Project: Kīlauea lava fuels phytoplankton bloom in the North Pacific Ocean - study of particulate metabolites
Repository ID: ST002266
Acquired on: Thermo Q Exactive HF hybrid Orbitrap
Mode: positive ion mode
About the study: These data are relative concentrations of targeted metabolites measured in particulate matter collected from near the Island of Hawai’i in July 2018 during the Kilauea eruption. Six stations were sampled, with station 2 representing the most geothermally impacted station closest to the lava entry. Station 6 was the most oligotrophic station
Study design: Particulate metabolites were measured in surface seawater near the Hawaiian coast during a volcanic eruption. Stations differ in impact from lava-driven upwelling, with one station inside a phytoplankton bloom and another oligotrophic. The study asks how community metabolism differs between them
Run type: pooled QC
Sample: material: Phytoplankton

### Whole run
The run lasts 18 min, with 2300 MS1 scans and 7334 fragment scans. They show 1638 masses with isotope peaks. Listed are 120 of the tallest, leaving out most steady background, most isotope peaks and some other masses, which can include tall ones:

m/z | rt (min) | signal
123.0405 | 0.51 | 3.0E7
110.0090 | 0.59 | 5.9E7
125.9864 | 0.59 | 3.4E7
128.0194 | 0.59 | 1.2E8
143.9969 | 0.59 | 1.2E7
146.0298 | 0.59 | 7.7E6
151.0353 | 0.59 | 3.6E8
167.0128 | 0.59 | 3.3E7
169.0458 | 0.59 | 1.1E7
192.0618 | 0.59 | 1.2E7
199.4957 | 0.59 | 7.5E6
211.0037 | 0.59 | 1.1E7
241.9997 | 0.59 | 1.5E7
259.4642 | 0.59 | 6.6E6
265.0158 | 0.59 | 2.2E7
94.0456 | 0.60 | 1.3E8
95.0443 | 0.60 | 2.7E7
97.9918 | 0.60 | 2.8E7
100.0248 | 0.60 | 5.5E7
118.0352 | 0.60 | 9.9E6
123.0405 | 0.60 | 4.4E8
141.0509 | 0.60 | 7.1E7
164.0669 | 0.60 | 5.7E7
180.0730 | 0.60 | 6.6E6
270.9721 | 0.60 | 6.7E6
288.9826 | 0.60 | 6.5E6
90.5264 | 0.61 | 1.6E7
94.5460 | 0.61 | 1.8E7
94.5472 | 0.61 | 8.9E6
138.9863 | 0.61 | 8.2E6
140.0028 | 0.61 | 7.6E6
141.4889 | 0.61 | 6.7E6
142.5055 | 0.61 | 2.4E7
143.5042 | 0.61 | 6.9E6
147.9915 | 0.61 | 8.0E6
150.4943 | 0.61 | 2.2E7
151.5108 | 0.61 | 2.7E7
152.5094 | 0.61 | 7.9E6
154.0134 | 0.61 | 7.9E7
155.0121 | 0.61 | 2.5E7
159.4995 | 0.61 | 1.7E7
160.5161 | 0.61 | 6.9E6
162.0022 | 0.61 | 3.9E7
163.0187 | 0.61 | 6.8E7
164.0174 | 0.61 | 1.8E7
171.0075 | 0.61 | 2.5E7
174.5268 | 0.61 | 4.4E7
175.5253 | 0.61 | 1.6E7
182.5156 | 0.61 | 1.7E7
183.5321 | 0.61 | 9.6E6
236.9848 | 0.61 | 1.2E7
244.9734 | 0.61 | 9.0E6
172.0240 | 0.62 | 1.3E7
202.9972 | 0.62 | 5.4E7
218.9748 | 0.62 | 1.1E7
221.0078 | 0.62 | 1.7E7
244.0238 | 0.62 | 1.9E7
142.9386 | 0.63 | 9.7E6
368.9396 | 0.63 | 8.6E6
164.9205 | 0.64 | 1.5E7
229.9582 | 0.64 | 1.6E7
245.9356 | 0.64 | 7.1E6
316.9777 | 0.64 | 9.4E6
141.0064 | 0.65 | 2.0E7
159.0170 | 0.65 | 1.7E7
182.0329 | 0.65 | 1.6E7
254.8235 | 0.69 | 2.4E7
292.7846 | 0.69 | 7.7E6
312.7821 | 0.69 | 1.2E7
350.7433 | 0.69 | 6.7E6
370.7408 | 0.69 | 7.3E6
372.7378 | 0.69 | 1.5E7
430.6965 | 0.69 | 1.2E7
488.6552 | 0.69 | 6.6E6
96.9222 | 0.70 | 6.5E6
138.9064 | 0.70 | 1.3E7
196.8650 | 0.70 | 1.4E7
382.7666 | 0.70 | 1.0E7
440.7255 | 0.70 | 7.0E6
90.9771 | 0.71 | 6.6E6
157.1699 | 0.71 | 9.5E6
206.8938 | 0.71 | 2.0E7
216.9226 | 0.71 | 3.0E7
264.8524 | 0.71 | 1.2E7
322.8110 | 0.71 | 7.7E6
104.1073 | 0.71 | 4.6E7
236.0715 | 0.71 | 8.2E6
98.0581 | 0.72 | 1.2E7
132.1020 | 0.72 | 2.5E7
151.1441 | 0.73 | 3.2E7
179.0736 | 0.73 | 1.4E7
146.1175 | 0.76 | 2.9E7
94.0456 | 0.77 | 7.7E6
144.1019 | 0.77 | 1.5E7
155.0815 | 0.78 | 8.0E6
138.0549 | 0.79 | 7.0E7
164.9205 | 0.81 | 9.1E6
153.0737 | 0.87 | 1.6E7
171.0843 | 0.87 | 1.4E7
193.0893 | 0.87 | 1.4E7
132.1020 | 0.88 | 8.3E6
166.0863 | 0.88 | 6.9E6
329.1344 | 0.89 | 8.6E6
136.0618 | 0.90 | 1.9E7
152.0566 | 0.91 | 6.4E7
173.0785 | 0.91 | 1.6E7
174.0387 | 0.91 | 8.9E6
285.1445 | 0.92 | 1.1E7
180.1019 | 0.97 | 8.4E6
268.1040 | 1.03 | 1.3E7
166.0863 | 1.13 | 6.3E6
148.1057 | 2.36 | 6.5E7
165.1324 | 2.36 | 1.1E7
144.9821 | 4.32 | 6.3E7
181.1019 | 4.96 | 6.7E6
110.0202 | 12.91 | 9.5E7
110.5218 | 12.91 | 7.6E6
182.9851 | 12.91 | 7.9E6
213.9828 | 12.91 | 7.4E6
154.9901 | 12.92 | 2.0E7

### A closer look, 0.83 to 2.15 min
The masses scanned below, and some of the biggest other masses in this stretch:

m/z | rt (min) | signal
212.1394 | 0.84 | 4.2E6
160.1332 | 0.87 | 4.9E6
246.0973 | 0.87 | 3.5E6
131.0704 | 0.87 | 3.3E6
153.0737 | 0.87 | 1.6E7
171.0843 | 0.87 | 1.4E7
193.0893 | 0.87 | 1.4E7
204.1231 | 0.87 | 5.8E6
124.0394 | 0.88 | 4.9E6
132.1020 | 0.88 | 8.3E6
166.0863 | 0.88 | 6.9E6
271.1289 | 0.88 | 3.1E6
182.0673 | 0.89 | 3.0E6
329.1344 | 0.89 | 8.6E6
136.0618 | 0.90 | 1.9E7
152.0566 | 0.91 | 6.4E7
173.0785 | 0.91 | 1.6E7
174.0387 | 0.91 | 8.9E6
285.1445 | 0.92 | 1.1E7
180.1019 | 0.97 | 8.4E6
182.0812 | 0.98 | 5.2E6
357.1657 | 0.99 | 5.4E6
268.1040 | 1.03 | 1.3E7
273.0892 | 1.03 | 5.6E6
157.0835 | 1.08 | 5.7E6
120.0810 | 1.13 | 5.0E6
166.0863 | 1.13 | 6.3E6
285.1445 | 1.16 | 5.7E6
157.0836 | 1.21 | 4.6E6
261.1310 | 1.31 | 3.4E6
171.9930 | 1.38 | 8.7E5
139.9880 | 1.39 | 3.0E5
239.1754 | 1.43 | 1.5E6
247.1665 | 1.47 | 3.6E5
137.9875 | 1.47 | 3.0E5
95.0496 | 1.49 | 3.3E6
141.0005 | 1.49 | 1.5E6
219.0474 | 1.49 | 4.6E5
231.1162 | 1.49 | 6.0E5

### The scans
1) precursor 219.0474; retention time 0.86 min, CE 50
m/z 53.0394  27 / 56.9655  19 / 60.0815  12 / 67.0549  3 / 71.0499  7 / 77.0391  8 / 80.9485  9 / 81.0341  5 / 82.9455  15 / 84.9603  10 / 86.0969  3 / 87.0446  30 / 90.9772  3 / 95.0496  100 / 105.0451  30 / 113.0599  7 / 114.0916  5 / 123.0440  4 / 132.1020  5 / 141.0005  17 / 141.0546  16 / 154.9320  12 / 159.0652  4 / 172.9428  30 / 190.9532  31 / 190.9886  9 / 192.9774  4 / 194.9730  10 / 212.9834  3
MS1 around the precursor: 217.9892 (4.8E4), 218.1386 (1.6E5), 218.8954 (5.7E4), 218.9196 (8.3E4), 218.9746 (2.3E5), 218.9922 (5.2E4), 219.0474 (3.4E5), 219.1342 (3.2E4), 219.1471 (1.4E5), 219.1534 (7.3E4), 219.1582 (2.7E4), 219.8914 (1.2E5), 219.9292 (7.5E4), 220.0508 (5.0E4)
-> [M+H]+ of C12H10O2S, probably Diphenylsulfone, O=S(=O)(c1ccccc1)c1ccccc1. The spectrum may be mixed.
Structure candidates for C12H10O2S [M+H]+, most likely first: Diphenylsulfone, O=S(=O)(c1ccccc1)c1ccccc1: 89%; not listed: 11%
Peak assignments: m/z 141.0005 C6H5O2S+; m/z 95.0496 C6H7O+; m/z 87.0446 C4H7O2+; m/z 81.0341 C5H5O+; m/z 77.0391 C6H5+ phenyl; m/z 71.0499 C4H7O+; m/z 53.0394 C4H5+

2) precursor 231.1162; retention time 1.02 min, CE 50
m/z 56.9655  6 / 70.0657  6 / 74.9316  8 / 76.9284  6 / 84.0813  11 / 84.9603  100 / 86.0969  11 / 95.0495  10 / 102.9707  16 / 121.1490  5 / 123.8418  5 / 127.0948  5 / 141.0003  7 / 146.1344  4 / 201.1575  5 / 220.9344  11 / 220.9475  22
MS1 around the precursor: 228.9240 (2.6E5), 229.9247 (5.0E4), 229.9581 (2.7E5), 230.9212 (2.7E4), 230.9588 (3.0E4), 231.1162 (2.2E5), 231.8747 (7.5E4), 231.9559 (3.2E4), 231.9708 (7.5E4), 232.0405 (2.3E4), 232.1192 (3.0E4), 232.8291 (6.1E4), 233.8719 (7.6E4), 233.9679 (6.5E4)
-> Formula: undetermined. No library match.

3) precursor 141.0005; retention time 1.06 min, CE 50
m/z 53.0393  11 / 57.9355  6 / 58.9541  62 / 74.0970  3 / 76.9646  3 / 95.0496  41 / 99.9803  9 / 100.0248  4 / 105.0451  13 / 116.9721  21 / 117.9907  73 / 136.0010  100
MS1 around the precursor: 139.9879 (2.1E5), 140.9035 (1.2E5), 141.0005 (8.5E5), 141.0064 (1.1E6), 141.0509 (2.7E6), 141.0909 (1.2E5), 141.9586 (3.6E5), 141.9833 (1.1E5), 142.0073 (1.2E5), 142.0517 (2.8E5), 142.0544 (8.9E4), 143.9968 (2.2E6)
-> The ion is C6H5O2S+. Some main peaks are unassigned, so the spectrum may be mixed. The spectrum may be mixed.

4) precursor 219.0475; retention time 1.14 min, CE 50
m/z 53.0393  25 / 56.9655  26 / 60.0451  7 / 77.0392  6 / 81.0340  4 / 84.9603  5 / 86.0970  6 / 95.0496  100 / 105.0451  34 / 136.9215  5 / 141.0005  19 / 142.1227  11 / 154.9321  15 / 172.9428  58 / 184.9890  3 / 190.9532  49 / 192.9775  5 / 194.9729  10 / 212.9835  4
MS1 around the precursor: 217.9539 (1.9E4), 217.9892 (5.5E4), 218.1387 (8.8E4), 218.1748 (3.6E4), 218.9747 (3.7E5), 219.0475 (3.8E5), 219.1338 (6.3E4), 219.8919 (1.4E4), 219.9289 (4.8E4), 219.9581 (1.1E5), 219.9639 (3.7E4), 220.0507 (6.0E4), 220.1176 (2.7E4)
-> Diphenylsulfone, O=S(=O)(c1ccccc1)c1ccccc1; C12H10O2S, [M+H]+. No standard was run. Some main peaks are unassigned, so the spectrum may be mixed. The spectrum may be mixed.

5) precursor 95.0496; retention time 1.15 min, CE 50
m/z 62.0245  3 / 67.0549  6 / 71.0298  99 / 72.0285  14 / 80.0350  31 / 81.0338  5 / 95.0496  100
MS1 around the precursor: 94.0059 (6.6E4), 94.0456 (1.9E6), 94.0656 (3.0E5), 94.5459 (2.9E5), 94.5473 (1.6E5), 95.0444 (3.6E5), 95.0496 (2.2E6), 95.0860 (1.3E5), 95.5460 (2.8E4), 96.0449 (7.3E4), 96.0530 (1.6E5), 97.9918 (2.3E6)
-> Formula: undetermined. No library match.

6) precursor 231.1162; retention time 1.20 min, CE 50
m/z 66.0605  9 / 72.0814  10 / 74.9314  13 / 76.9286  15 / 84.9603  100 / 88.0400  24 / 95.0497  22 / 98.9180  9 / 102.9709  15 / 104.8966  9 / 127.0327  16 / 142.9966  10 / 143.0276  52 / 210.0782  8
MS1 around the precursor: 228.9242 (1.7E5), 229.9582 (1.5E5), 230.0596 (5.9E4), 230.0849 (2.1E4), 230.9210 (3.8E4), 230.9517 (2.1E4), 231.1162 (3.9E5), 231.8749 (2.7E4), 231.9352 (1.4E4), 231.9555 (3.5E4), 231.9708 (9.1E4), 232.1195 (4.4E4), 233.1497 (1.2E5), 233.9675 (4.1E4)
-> Formula: undetermined. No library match.

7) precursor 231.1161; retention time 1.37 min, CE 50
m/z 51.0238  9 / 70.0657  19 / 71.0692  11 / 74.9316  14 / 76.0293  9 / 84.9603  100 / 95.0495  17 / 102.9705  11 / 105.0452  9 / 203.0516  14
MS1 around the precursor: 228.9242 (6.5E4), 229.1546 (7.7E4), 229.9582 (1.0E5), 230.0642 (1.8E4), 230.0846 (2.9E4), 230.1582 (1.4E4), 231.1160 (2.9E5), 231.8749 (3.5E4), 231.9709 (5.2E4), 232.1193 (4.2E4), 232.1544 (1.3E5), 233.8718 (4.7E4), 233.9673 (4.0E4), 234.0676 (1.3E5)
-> The ion is C10H19N2O2S+. A better scan would help confirm this. Some main peaks are unassigned, so the spectrum may be mixed.

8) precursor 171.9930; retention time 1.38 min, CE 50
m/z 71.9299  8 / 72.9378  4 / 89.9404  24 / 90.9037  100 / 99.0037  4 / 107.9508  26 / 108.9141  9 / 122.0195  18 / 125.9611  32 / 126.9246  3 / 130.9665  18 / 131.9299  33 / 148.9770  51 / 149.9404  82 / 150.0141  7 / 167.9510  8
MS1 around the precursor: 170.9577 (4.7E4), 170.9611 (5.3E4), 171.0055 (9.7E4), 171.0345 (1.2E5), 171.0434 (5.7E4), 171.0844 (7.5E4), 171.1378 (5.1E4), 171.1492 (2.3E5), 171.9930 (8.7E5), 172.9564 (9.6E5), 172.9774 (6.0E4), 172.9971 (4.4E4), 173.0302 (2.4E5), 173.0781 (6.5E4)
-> Likely inorganic or metal-containing ion.

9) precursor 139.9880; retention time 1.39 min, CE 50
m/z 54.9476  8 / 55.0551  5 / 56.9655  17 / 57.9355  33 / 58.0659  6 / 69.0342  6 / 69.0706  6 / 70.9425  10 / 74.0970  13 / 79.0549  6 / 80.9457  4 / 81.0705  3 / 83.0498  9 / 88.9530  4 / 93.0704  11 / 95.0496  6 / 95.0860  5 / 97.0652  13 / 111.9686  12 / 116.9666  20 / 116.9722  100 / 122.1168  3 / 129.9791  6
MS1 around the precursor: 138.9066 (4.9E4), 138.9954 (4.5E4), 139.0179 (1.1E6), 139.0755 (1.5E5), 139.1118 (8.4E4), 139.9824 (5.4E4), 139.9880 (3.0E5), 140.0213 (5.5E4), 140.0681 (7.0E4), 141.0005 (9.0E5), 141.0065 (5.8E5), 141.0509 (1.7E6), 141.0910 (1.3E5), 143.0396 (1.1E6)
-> Formula: undetermined. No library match.

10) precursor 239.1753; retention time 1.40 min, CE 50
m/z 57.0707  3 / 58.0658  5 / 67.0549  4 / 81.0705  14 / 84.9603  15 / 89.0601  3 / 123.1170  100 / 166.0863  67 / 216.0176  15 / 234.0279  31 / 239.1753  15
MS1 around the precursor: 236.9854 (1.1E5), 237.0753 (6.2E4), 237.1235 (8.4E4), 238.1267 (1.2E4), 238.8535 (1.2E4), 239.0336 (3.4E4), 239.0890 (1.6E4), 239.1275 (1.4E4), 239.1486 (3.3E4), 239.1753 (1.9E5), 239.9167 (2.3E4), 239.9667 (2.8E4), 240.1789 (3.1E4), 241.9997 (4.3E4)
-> Ion C13H23N2O2+, likely [M+H]+ of C13H22N2O2; structure open.
Structure candidates for C13H22N2O2 [M+H]+, most likely first: 1-(2,2,6,6-tetramethylpiperidin-4-yl)pyrrolidine-2,5-dione, CC1(C)CC(N2C(=O)CCC2=O)CC(C)(C)N1: 49%; 1-(2,2,6,6-tetramethylpiperidin-4-yl)pyrrolidine-2,4-dione, CC1(C)CC(N2CC(=O)CC2=O)CC(C)(C)N1: 12%; 3-(2,2,6,6-tetramethylpiperidin-4-yl)pyrrolidine-2,5-dione, CC1(C)CC(C2CC(=O)NC2=O)CC(C)(C)N1: 4%; not listed: 35%
Peak assignments: m/z 239.1753 precursor; m/z 166.0863 C9H12NO2+; m/z 123.1170 C9H15+; m/z 81.0705 C6H9+; m/z 58.0658 C3H8N+

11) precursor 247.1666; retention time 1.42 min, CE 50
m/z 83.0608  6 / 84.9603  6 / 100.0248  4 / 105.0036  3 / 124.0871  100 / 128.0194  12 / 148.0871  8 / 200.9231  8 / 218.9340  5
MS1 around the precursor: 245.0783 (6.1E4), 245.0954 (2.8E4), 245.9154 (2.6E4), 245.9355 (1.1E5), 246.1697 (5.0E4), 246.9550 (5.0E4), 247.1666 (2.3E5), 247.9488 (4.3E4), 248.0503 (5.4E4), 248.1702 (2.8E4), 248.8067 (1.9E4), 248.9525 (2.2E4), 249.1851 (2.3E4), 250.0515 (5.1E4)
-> The ion is C12H19N6+.
Peak assignments: m/z 148.0871 C8H10N3+; m/z 124.0871 C6H10N3+; m/z 83.0608 C4H7N2+

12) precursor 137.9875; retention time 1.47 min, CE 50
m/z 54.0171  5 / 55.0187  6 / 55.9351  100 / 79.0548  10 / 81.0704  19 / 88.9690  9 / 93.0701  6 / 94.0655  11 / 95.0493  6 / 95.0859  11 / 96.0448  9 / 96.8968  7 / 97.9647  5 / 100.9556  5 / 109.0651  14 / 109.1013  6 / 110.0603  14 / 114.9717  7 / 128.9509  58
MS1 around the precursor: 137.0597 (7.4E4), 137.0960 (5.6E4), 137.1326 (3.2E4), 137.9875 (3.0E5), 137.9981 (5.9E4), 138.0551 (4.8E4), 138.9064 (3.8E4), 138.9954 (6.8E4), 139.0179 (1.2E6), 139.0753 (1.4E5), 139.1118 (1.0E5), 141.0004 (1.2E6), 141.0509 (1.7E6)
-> Formula: undetermined. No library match.

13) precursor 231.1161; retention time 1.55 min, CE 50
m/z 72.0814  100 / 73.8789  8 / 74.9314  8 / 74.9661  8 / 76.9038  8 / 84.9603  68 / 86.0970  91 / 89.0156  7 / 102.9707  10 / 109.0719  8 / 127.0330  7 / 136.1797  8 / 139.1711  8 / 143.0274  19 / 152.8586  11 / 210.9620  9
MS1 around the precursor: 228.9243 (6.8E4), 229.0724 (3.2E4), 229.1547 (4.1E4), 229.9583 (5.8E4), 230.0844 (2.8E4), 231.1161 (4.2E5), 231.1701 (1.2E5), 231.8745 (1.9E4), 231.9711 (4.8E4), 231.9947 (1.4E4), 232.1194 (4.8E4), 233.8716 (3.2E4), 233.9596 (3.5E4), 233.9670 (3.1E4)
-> The ion is C10H19N2O2S+. A better scan would help confirm this.
Peak assignments: m/z 143.0274 C5H7N2OS+; m/z 127.0330 C5H7N2S+; m/z 86.0970 C5H12N+; m/z 72.0814 C4H10N+

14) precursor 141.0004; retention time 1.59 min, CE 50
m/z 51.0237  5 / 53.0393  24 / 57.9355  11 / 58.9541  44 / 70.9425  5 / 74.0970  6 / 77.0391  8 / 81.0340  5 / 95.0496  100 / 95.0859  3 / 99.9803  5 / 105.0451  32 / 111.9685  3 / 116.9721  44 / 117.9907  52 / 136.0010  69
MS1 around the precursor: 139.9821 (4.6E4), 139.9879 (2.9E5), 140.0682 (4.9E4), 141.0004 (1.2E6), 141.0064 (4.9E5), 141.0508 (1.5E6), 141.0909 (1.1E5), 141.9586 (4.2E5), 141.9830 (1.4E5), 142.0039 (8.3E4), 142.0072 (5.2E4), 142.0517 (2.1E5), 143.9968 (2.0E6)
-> The ion is C6H5O2S+. Some main peaks are unassigned, so the spectrum may be mixed. The spectrum may be mixed.

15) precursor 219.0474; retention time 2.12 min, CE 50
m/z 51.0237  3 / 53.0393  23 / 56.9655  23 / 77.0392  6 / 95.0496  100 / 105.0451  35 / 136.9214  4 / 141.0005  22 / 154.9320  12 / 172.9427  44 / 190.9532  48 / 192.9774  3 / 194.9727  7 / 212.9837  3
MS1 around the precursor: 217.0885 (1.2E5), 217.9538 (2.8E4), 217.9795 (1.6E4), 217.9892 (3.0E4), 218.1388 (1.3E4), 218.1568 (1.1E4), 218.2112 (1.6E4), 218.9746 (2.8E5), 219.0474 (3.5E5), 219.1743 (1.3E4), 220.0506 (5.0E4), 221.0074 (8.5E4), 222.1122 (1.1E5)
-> Diphenylsulfone, O=S(=O)(c1ccccc1)c1ccccc1; C12H10O2S, [M+H]+. No standard was run. Some main peaks are unassigned, so the spectrum may be mixed.

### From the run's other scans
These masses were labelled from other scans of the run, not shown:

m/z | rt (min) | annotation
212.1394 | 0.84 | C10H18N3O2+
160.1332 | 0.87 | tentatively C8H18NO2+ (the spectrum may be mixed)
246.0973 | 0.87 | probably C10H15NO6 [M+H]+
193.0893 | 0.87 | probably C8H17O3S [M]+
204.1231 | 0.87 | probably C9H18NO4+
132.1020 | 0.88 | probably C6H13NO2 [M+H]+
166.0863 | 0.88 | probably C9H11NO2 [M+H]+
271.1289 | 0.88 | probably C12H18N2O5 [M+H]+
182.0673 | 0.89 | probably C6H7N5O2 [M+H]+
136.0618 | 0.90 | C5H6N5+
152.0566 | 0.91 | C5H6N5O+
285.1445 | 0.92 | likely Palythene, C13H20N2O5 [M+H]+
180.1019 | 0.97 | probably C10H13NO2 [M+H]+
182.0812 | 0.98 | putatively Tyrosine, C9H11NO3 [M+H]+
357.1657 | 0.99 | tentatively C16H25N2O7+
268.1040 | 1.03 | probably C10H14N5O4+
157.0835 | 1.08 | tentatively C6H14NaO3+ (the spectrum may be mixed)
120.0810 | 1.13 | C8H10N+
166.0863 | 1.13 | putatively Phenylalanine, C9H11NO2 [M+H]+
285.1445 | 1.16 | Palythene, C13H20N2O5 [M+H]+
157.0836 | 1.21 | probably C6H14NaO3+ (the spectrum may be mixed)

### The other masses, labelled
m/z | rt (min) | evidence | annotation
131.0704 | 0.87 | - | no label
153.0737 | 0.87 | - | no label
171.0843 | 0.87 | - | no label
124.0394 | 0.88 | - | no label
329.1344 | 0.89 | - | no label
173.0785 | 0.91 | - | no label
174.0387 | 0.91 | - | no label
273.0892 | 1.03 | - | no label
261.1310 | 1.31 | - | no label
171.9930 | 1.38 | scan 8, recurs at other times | probably an inorganic or metal-containing ion (perhaps background, or a peak's tail)
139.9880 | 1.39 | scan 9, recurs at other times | no label (perhaps background, or a peak's tail)
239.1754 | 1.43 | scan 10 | probably C13H22N2O2 [M+H]+
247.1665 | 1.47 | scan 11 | C12H19N6+
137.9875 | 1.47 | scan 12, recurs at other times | no label (perhaps background, or a peak's tail)
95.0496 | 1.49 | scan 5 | no label
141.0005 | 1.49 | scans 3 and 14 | probably C6H5O2S+ (the spectrum may be mixed)
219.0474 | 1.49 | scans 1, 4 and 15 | likely Diphenylsulfone, C12H10O2S [M+H]+ (the spectrum may be mixed), usually a lab contaminant
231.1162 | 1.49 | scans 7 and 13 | probably C10H19N2O2S+ (the spectrum may be mixed)